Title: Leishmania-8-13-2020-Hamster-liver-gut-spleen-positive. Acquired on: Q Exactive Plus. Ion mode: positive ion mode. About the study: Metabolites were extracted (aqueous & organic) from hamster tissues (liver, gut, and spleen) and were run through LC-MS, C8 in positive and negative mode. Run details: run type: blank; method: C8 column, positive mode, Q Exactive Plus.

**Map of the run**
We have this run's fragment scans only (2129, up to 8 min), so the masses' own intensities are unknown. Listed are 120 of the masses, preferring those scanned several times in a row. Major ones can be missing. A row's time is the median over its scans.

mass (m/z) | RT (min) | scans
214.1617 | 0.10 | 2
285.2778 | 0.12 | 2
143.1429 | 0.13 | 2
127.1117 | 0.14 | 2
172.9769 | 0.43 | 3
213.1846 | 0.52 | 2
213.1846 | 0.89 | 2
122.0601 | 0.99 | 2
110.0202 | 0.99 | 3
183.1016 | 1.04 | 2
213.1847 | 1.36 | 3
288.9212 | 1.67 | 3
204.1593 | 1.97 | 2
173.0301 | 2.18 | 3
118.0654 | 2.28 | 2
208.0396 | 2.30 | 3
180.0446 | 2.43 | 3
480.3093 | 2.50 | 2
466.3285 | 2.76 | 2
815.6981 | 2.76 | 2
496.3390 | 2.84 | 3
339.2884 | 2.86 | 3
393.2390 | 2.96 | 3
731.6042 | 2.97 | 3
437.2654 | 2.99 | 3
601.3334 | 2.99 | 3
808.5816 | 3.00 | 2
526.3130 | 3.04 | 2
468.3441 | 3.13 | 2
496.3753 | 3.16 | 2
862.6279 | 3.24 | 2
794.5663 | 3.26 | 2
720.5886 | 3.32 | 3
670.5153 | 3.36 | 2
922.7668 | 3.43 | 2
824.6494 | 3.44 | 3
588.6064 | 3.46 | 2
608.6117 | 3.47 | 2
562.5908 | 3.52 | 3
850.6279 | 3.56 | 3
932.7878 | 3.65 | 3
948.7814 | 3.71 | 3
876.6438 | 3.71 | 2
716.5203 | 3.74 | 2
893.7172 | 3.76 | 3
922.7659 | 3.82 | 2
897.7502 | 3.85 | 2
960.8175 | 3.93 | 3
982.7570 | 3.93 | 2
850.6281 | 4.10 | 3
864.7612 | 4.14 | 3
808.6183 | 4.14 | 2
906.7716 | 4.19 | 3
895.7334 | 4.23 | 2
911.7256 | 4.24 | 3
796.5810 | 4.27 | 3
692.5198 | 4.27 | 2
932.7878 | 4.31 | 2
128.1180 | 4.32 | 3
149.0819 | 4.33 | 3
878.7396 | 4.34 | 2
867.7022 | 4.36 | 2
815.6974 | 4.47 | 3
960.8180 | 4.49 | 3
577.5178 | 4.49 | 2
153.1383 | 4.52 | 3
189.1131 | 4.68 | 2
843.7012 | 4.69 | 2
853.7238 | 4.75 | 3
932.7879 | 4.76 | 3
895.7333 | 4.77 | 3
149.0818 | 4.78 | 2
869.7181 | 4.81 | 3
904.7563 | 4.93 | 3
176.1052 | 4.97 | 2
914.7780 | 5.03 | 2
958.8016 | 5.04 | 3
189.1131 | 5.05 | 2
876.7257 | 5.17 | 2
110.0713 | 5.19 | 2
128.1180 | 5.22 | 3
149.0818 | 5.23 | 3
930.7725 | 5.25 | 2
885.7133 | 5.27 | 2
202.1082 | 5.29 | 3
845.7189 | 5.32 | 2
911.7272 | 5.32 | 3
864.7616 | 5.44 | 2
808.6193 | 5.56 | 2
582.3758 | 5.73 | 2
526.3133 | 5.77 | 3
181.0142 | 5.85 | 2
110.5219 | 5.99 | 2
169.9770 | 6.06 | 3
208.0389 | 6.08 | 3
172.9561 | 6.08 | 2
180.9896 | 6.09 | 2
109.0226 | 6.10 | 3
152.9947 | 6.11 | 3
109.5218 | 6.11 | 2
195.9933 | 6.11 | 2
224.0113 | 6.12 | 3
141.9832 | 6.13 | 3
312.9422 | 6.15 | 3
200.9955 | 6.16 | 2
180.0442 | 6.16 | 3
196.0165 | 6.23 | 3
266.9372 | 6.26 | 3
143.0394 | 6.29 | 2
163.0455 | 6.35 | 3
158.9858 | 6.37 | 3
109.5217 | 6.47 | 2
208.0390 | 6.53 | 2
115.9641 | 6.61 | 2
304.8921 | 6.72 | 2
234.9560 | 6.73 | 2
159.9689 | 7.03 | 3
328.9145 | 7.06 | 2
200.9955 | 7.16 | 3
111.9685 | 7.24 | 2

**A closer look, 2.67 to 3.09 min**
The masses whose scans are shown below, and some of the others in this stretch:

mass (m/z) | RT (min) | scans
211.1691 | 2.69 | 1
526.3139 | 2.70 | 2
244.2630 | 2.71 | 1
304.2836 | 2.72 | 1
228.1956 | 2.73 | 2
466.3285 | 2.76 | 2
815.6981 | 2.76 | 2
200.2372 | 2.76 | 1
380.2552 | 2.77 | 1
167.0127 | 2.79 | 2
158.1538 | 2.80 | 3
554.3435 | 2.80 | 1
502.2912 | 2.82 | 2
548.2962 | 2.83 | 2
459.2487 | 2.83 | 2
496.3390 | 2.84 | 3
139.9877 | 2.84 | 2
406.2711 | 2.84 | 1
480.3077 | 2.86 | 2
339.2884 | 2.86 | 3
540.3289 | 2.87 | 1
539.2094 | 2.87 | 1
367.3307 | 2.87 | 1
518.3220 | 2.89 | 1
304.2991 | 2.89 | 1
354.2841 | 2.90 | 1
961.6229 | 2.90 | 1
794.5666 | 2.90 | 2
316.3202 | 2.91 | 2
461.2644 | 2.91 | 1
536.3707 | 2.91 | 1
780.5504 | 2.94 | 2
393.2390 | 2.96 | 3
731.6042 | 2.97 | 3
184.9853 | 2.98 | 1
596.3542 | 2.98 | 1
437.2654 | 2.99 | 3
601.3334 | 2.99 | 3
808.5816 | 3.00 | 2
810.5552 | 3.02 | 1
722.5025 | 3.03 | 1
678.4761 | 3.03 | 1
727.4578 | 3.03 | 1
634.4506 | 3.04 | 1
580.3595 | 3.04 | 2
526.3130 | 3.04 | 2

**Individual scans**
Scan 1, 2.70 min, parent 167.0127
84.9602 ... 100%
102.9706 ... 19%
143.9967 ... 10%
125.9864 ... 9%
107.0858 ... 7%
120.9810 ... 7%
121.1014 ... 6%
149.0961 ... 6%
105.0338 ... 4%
Likely inorganic or metal-containing ion.

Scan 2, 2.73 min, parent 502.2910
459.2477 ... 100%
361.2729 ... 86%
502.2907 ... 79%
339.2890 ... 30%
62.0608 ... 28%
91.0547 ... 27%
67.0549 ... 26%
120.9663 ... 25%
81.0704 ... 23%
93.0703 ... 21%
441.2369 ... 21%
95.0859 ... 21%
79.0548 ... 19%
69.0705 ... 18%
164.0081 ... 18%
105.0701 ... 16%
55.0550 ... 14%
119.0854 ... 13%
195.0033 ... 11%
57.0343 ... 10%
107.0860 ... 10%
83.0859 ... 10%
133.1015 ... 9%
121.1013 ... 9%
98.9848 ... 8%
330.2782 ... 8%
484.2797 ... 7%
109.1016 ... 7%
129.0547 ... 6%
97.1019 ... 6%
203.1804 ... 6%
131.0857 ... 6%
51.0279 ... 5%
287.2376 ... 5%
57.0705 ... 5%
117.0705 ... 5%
Best ion formula, uncertain: C23H46NNaO7P+.
Peaks: m/z 55.0550 C4H7+; m/z 57.0343 C3H5O+; m/z 57.0705 C4H9+; m/z 62.0608 C2H8NO+; m/z 67.0549 C5H7+; m/z 69.0705 C5H9+; m/z 79.0548 C6H7+; m/z 81.0704 C6H9+; m/z 83.0859 C6H11+; m/z 91.0547 C7H7+; m/z 93.0703 C7H9+; m/z 95.0859 C7H11+; m/z 97.1019 C7H13+; m/z 105.0701 C8H9+; m/z 107.0860 C8H11+; m/z 109.1016 C8H13+; m/z 117.0705 C9H9+; m/z 119.0854 C9H11+; m/z 121.1013 C9H13+; m/z 129.0547 C6H9O3+; m/z 131.0857 C10H11+; m/z 133.1015 C10H13+; m/z 164.0081 C2H8NNaO4P+; m/z 195.0033 C3H9NaO6P+; m/z 203.1804 C15H23+; m/z 287.2376 C20H31O+; m/z 330.2782 C20H37NNaO+; m/z 361.2729 C21H38NaO3+; m/z 459.2477 C21H41NaO7P+ loss of C2H5N; m/z 484.2797 C23H44NNaO6P+ loss of H2O; m/z 502.2907 C23H46NNaO7P+ precursor

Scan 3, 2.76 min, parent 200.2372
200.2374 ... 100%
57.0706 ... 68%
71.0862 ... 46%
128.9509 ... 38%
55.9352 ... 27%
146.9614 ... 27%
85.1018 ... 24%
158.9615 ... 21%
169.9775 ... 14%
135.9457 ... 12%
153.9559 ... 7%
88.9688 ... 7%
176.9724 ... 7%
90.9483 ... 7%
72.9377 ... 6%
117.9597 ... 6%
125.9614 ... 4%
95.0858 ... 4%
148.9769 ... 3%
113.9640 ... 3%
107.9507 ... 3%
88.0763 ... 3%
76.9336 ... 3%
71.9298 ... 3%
The ion is C13H30N+.

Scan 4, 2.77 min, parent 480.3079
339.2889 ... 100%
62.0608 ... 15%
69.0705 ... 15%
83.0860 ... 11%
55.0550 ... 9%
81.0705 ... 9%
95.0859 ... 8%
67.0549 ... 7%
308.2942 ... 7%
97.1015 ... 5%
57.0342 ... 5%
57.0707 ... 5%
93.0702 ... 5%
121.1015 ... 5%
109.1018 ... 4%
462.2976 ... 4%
Fragments are those of a lysophosphatidylethanolamine. Mass fits LPE 18:1, C23H46NO7P, as [M+H]+.
Peaks: m/z 55.0550 C4H7+; m/z 57.0342 C3H5O+; m/z 57.0707 C4H9+; m/z 62.0608 C2H8NO+; m/z 67.0549 C5H7+; m/z 69.0705 C5H9+; m/z 81.0705 C6H9+; m/z 83.0860 C6H11+; m/z 93.0702 C7H9+; m/z 95.0859 C7H11+; m/z 97.1015 C7H13+; m/z 109.1018 C8H13+; m/z 121.1015 C9H13+; m/z 339.2889 C21H39O3+; m/z 462.2976 C23H45NO6P+ loss of H2O

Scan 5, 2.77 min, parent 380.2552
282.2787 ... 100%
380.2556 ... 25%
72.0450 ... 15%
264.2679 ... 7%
Best ion formula, uncertain: C18H39NO5P+.
Peaks: m/z 72.0450 C3H6NO+; m/z 282.2787 C18H36NO+ loss of H3PO4; m/z 380.2556 C18H39NO5P+ precursor
Ranked candidates for C18H38NO5P [M+H]+: CCCCCCCCCCCCCCCC(=O)C(N)COP(=O)(O)O (in silico) (0.13); (2-amino-1-hydroxyoctadec-4-en-3-yl) dihydrogen phosphate, CCCCCCCCCCCCCC=CC(OP(=O)(O)O)C(N)CO (0.04); something else (0.83)

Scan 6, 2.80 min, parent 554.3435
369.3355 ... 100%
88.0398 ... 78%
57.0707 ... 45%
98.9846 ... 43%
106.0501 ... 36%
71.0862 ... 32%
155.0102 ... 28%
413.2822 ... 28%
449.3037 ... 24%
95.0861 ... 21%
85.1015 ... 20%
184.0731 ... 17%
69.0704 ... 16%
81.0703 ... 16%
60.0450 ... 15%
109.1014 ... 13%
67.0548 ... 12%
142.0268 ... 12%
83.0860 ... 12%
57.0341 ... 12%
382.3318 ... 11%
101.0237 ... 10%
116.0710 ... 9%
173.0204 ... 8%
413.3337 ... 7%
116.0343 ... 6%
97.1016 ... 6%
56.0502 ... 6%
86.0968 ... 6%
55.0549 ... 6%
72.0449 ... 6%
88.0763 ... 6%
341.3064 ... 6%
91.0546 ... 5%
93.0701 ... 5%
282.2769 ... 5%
The ion is C26H53NO9P+.
Peaks: m/z 55.0549 C4H7+; m/z 56.0502 C3H6N+; m/z 57.0341 C3H5O+; m/z 57.0707 C4H9+; m/z 60.0450 C2H6NO+; m/z 67.0548 C5H7+; m/z 69.0704 C5H9+; m/z 71.0862 C5H11+; m/z 72.0449 C3H6NO+; m/z 81.0703 C6H9+; m/z 83.0860 C6H11+; m/z 85.1015 C6H13+; m/z 86.0968 C5H12N+; m/z 88.0398 C3H6NO2+; m/z 88.0763 C4H10NO+; m/z 91.0546 C7H7+; m/z 93.0701 C7H9+; m/z 95.0861 C7H11+; m/z 97.1016 C7H13+; m/z 98.9846 H4O4P+; m/z 101.0237 C4H5O3+; m/z 106.0501 C3H8NO3+; m/z 109.1014 C8H13+; m/z 116.0343 C4H6NO3+; m/z 116.0710 C5H10NO2+; m/z 142.0268 C2H9NO4P+; m/z 155.0102 C3H8O5P+; m/z 184.0731 C5H15NO4P+; m/z 341.3064 C21H41O3+; m/z 382.3318 C23H44NO3+; m/z 413.2822 C23H42O4P+; m/z 449.3037 C23H46O6P+

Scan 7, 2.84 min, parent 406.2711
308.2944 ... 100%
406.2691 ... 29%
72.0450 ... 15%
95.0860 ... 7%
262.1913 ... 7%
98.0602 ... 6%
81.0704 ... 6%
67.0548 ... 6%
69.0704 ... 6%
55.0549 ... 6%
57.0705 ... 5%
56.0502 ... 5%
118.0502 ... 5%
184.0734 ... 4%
C20H41NO5P+; most likely C20H40NO5P as [M+H]+. No structure assigned.
Peaks: m/z 55.0549 C4H7+; m/z 56.0502 C3H6N+; m/z 57.0705 C4H9+; m/z 67.0548 C5H7+; m/z 69.0704 C5H9+; m/z 72.0450 C3H6NO+; m/z 81.0704 C6H9+; m/z 95.0860 C7H11+; m/z 98.0602 C5H8NO+; m/z 184.0734 C5H15NO4P+; m/z 308.2944 C20H38NO+ loss of H3PO4; m/z 406.2691 C20H41NO5P+ precursor

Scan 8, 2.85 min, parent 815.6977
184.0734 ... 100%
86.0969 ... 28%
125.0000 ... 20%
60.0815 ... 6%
sphingomyelin; SM 42:1;O2; C47H95N2O6P; [M+H]+.
Peaks: m/z 60.0815 C3H10N+; m/z 86.0969 C5H12N+; m/z 125.0000 C2H6O4P+; m/z 184.0734 C5H15NO4P+

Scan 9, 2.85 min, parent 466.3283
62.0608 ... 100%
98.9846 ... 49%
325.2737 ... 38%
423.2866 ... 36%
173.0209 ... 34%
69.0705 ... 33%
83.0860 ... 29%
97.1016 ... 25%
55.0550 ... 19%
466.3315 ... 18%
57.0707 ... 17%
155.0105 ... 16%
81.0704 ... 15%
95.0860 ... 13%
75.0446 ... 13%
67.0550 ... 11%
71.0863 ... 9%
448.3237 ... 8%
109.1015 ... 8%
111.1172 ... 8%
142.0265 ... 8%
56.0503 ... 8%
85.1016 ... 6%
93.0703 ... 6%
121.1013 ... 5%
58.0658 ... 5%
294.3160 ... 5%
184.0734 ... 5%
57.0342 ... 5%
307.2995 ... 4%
C23H49NO6P+; most likely C23H48NO6P as [M+H]+. No structure assigned. Class: Glycerophospholipids.
Peaks: m/z 55.0550 C4H7+; m/z 56.0503 C3H6N+; m/z 57.0342 C3H5O+; m/z 57.0707 C4H9+; m/z 58.0658 C3H8N+; m/z 62.0608 C2H8NO+; m/z 67.0550 C5H7+; m/z 69.0705 C5H9+; m/z 71.0863 C5H11+; m/z 75.0446 C3H7O2+; m/z 81.0704 C6H9+; m/z 83.0860 C6H11+; m/z 85.1016 C6H13+; m/z 93.0703 C7H9+; m/z 95.0860 C7H11+; m/z 97.1016 C7H13+; m/z 98.9846 H4O4P+; m/z 109.1015 C8H13+; m/z 111.1172 C8H15+; m/z 121.1013 C9H13+; m/z 142.0265 C2H9NO4P+; m/z 155.0105 C3H8O5P+; m/z 173.0209 C3H10O6P+; m/z 184.0734 C5H15NO4P+; m/z 294.3160 C20H40N+; m/z 307.2995 C21H39O+; m/z 325.2737 C20H37O3+; m/z 423.2866 C21H44O6P+ loss of C2H5N; m/z 466.3315 C23H49NO6P+ precursor

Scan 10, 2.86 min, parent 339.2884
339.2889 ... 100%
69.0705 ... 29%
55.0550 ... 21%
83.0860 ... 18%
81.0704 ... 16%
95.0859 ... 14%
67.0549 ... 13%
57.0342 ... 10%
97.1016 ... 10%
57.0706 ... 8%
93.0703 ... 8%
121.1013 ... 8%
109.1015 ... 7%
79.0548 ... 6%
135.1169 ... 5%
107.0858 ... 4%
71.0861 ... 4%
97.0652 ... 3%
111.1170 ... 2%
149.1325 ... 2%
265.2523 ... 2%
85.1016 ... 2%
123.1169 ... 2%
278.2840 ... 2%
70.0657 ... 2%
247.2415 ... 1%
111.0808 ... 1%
The ion is C21H39O3+.
Peaks: m/z 55.0550 C4H7+; m/z 57.0342 C3H5O+; m/z 57.0706 C4H9+; m/z 67.0549 C5H7+; m/z 69.0705 C5H9+; m/z 71.0861 C5H11+; m/z 79.0548 C6H7+; m/z 81.0704 C6H9+; m/z 83.0860 C6H11+; m/z 85.1016 C6H13+; m/z 93.0703 C7H9+; m/z 95.0859 C7H11+; m/z 97.0652 C6H9O+; m/z 97.1016 C7H13+; m/z 107.0858 C8H11+; m/z 109.1015 C8H13+; m/z 111.0808 C7H11O+; m/z 111.1170 C8H15+; m/z 121.1013 C9H13+; m/z 123.1169 C9H15+; m/z 135.1169 C10H15+; m/z 149.1325 C11H17+; m/z 265.2523 C18H33O+ loss of C3H6O2; m/z 339.2889 C21H39O3+ precursor

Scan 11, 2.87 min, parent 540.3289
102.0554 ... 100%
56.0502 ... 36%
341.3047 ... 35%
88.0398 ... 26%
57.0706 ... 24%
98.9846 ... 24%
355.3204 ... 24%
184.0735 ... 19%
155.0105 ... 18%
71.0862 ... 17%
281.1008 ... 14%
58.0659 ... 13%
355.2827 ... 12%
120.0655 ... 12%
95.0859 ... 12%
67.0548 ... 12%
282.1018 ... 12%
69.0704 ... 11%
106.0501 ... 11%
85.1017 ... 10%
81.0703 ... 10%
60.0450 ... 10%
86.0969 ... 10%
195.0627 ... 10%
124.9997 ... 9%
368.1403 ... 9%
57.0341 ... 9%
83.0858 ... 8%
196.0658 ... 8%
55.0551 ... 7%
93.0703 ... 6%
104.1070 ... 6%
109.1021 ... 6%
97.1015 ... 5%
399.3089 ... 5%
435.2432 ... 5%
The ion is C25H51NO9P+.
Peaks: m/z 55.0551 C4H7+; m/z 56.0502 C3H6N+; m/z 57.0341 C3H5O+; m/z 57.0706 C4H9+; m/z 58.0659 C3H8N+; m/z 60.0450 C2H6NO+; m/z 67.0548 C5H7+; m/z 69.0704 C5H9+; m/z 71.0862 C5H11+; m/z 81.0703 C6H9+; m/z 83.0858 C6H11+; m/z 85.1017 C6H13+; m/z 86.0969 C5H12N+; m/z 88.0398 C3H6NO2+; m/z 93.0703 C7H9+; m/z 95.0859 C7H11+; m/z 97.1015 C7H13+; m/z 98.9846 H4O4P+; m/z 102.0554 C4H8NO2+; m/z 104.1070 C5H14NO+; m/z 106.0501 C3H8NO3+; m/z 109.1021 C8H13+; m/z 120.0655 C4H10NO3+; m/z 124.9997 C2H6O4P+; m/z 155.0105 C3H8O5P+; m/z 184.0735 C5H15NO4P+; m/z 282.1018 C14H19O4P+•; m/z 341.3047 C21H41O3+; m/z 355.3204 C22H43O3+

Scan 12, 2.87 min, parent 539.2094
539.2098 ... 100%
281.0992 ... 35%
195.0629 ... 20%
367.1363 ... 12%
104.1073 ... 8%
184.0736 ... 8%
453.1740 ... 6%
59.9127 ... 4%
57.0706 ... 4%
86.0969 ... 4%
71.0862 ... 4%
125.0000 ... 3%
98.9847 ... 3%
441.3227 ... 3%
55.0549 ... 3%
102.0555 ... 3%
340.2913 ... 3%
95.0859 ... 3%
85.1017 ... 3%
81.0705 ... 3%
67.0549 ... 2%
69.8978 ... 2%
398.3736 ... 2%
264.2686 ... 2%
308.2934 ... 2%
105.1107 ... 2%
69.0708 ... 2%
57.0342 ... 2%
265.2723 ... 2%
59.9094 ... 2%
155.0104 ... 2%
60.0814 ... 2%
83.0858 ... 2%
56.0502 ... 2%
Fragments with one fitting formula: 104.1073 C5H14NO+, 102.0555 C4H8NO2+, 95.0859 C7H11+, 86.0969 C5H12N+, 85.1017 C6H13+, 81.0705 C6H9+, 71.0862 C5H11+, 69.0708 C5H9+, 67.0549 C5H7+, 57.0706 C4H9+, 57.0342 C3H5O+, 55.0549 C4H7+. Possible markers: 104.1073 (choline). Formula: undetermined. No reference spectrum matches.

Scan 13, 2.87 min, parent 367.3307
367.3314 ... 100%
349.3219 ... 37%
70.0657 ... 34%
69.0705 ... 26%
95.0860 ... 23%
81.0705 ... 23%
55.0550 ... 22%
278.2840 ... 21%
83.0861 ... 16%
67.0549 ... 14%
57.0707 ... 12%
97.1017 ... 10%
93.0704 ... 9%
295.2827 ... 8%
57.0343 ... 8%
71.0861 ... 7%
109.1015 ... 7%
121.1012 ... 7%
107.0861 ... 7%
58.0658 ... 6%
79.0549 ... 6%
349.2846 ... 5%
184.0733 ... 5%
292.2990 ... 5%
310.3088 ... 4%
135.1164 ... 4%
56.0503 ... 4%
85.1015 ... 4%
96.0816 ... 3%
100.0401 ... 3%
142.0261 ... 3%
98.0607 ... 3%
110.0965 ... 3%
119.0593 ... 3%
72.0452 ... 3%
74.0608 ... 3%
Best ion formula, uncertain: C22H43N2O2+.
Peaks: m/z 55.0550 C4H7+; m/z 56.0503 C3H6N+; m/z 57.0343 C3H5O+; m/z 57.0707 C4H9+; m/z 58.0658 C3H8N+; m/z 67.0549 C5H7+; m/z 69.0705 C5H9+; m/z 70.0657 C4H8N+; m/z 71.0861 C5H11+; m/z 72.0452 C3H6NO+; m/z 74.0608 C3H8NO+; m/z 79.0549 C6H7+; m/z 81.0705 C6H9+; m/z 83.0861 C6H11+; m/z 85.1015 C6H13+; m/z 93.0704 C7H9+; m/z 95.0860 C7H11+; m/z 96.0816 C6H10N+; m/z 97.1017 C7H13+; m/z 98.0607 C5H8NO+; m/z 100.0401 C4H6NO2+; m/z 107.0861 C8H11+; m/z 109.1015 C8H13+; m/z 110.0965 C7H12N+; m/z 121.1012 C9H13+; m/z 135.1164 C10H15+; m/z 278.2840 C19H36N+ loss of C3H7NO2; m/z 349.3219 C22H41N2O+ loss of H2O; m/z 367.3314 C22H43N2O2+ precursor

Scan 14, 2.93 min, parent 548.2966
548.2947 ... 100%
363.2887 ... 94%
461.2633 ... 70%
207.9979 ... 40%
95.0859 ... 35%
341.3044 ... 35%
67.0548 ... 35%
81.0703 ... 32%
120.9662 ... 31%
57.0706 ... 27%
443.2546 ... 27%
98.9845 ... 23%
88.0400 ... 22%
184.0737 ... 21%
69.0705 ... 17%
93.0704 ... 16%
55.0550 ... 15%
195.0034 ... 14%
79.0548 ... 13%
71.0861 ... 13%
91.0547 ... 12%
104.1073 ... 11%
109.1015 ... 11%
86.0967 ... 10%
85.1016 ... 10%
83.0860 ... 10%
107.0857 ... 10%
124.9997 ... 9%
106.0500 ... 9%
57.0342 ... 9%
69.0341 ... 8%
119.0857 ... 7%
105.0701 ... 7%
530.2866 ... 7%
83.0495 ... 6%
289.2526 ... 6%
Probably LPS 18:0, C24H48NO9P, as [M+Na]+.
Peaks: m/z 55.0550 C4H7+; m/z 57.0342 C3H5O+; m/z 57.0706 C4H9+; m/z 67.0548 C5H7+; m/z 69.0341 C4H5O+; m/z 69.0705 C5H9+; m/z 71.0861 C5H11+; m/z 79.0548 C6H7+; m/z 81.0703 C6H9+; m/z 83.0495 C5H7O+; m/z 83.0860 C6H11+; m/z 85.1016 C6H13+; m/z 86.0967 C5H12N+; m/z 88.0400 C3H6NO2+; m/z 91.0547 C7H7+; m/z 93.0704 C7H9+; m/z 95.0859 C7H11+; m/z 104.1073 C5H14NO+; m/z 105.0701 C8H9+; m/z 106.0500 C3H8NO3+; m/z 107.0857 C8H11+; m/z 109.1015 C8H13+; m/z 119.0857 C9H11+; m/z 195.0034 C3H9NaO6P+; m/z 207.9979 C3H8NNaO6P+; m/z 363.2887 C21H40NaO3+; m/z 443.2546 C21H41NaO6P+; m/z 530.2866 C24H46NNaO8P+ loss of H2O; m/z 548.2947 C24H48NNaO9P+ precursor

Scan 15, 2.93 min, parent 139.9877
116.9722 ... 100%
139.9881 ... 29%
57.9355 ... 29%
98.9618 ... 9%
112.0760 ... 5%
Likely inorganic or metal-containing ion.

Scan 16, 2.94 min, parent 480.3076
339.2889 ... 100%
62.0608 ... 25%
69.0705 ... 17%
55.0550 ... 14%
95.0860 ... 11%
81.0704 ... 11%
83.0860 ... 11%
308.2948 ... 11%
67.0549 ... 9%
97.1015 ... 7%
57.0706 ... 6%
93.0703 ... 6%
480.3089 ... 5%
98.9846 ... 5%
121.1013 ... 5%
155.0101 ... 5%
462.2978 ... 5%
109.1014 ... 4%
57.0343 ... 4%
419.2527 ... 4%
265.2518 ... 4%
Level 3: LPE 18:1 | C23H46NO7P | [M+H]+.
Peaks: m/z 55.0550 C4H7+; m/z 57.0343 C3H5O+; m/z 57.0706 C4H9+; m/z 62.0608 C2H8NO+; m/z 67.0549 C5H7+; m/z 69.0705 C5H9+; m/z 81.0704 C6H9+; m/z 83.0860 C6H11+; m/z 93.0703 C7H9+; m/z 95.0860 C7H11+; m/z 97.1015 C7H13+; m/z 98.9846 H4O4P+; m/z 109.1014 C8H13+; m/z 121.1013 C9H13+; m/z 155.0101 C3H8O5P+; m/z 308.2948 C20H38NO+; m/z 339.2889 C21H39O3+; m/z 462.2978 C23H45NO6P+ loss of H2O; m/z 480.3089 C23H47NO7P+ precursor

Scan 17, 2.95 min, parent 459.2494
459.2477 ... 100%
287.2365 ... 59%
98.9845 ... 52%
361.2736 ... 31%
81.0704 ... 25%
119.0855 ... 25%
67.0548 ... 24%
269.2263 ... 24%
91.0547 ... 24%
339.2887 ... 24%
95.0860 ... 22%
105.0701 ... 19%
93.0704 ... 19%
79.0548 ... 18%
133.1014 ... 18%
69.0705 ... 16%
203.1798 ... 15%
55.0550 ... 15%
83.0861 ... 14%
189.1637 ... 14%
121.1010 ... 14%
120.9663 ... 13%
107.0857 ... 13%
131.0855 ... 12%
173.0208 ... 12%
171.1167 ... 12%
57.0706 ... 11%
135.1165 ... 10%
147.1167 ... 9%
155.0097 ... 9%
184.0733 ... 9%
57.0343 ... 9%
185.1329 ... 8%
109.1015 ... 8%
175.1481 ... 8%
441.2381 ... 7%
Neutral losses: H3PO4 to 361.2736. Tentative formulas, best first: C23H40O7P+ 0.89. The first would be C23H39O7P as [M+H]+. If C23H40O7P+: fragment formulas: 361.2736 C23H37O3+, 287.2365 C20H31O+, 269.2263 C20H29+, 203.1798 C15H23+, 189.1637 C14H21+, 185.1329 C14H17+, 175.1481 C13H19+, 173.0208 C3H10O6P+, 171.1167 C13H15+, 147.1167 C11H15+, 135.1165 C10H15+, 133.1014 C10H13+, 131.0855 C10H11+, 121.1010 C9H13+, 119.0855 C9H11+, 109.1015 C8H13+, 107.0857 C8H11+, 105.0701 C8H9+, 98.9845 H4O4P+, 95.0860 C7H11+, 93.0704 C7H9+, 91.0547 C7H7+, 83.0861 C6H11+, 81.0704 C6H9+, 79.0548 C6H7+, 69.0705 C5H9+, 67.0548 C5H7+, 57.0706 C4H9+, 57.0343 C3H5O+, 55.0550 C4H7+. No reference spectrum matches.

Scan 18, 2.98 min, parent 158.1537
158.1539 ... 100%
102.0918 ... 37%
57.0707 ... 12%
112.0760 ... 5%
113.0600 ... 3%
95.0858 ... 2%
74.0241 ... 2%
C9H20NO+; most likely C9H19NO as [M+H]+. No structure assigned.
Peaks: m/z 57.0707 C4H9+; m/z 95.0858 C7H11+; m/z 102.0918 C5H12NO+ loss of C4H8; m/z 158.1539 C9H20NO+ precursor

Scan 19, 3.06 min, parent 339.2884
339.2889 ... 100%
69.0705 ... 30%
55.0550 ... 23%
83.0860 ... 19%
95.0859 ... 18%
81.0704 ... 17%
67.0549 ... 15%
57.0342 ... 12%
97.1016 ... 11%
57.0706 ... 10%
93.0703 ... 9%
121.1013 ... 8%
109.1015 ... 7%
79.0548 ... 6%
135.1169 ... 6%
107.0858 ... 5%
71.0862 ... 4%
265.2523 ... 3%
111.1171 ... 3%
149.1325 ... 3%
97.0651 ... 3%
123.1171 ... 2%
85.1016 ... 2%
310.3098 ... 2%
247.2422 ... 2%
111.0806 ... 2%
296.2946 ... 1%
The ion is C21H39O3+. Possibly formed in the source.
Peaks: m/z 55.0550 C4H7+; m/z 57.0342 C3H5O+; m/z 57.0706 C4H9+; m/z 67.0549 C5H7+; m/z 69.0705 C5H9+; m/z 71.0862 C5H11+; m/z 79.0548 C6H7+; m/z 81.0704 C6H9+; m/z 83.0860 C6H11+; m/z 85.1016 C6H13+; m/z 93.0703 C7H9+; m/z 95.0859 C7H11+; m/z 97.0651 C6H9O+; m/z 97.1016 C7H13+; m/z 107.0858 C8H11+; m/z 109.1015 C8H13+; m/z 111.0806 C7H11O+; m/z 111.1171 C8H15+; m/z 121.1013 C9H13+; m/z 123.1171 C9H15+; m/z 135.1169 C10H15+; m/z 149.1325 C11H17+; m/z 247.2422 C18H31+ loss of C3H8O3; m/z 265.2523 C18H33O+ loss of C3H6O2; m/z 339.2889 C21H39O3+ precursor

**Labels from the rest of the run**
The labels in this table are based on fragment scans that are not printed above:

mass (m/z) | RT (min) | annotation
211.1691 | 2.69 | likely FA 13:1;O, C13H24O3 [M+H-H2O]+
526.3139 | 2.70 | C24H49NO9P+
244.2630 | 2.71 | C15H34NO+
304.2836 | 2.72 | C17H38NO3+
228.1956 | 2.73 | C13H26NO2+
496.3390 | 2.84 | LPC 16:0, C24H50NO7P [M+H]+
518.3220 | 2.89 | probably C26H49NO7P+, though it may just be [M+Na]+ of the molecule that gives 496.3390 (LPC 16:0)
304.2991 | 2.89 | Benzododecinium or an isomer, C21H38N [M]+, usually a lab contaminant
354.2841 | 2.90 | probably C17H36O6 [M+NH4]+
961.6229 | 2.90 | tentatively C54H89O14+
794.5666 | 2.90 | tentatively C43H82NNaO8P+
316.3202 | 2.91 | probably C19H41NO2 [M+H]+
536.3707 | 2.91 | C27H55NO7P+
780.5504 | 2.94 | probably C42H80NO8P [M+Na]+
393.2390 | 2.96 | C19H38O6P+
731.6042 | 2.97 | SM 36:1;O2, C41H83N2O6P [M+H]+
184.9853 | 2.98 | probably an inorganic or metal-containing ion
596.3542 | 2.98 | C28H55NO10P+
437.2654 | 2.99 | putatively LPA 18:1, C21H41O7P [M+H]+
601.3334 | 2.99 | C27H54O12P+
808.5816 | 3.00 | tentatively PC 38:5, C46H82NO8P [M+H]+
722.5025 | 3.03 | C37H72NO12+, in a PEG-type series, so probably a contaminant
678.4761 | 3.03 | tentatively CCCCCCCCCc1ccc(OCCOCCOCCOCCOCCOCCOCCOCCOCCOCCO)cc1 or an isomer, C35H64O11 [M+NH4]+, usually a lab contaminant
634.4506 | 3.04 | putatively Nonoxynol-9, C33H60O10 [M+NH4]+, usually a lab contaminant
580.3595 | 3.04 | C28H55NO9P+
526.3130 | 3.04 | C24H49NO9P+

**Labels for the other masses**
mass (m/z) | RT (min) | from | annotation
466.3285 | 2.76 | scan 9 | probably C23H48NO6P [M+H]+
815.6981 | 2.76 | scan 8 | SM 42:1;O2, C47H95N2O6P [M+H]+
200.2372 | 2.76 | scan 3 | probably C13H30N+
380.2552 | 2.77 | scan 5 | tentatively C18H39NO5P+
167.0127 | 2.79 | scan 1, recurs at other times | probably an inorganic or metal-containing ion (perhaps background, or a peak's tail)
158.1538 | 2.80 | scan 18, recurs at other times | probably C9H19NO [M+H]+ (perhaps background, or a peak's tail)
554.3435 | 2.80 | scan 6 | C26H53NO9P+
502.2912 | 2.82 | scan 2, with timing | probably [M+Na]+ of the molecule that gives 480.3077 (LPE 18:1)
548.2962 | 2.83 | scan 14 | likely LPS 18:0, C24H48NO9P [M+Na]+
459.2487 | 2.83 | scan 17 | no label
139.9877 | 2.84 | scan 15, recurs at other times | probably an inorganic or metal-containing ion (perhaps background, or a peak's tail)
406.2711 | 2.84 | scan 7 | probably C20H40NO5P [M+H]+
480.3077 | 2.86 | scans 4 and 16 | LPE 18:1, C23H46NO7P [M+H]+
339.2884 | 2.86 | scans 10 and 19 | C21H39O3+
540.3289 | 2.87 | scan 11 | C25H51NO9P+
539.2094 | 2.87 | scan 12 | no label
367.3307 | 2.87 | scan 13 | tentatively C22H43N2O2+
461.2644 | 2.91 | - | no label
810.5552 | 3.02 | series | likely an ethoxylated polymer, one of a series 44.026 Da apart in neutral mass
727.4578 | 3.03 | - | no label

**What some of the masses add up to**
- At 2.86 min, 2 masses probably come from one molecule, LPE 18:1 (C23H46NO7P): 480.3077 [M+H]+ and 502.2912 [M+Na]+.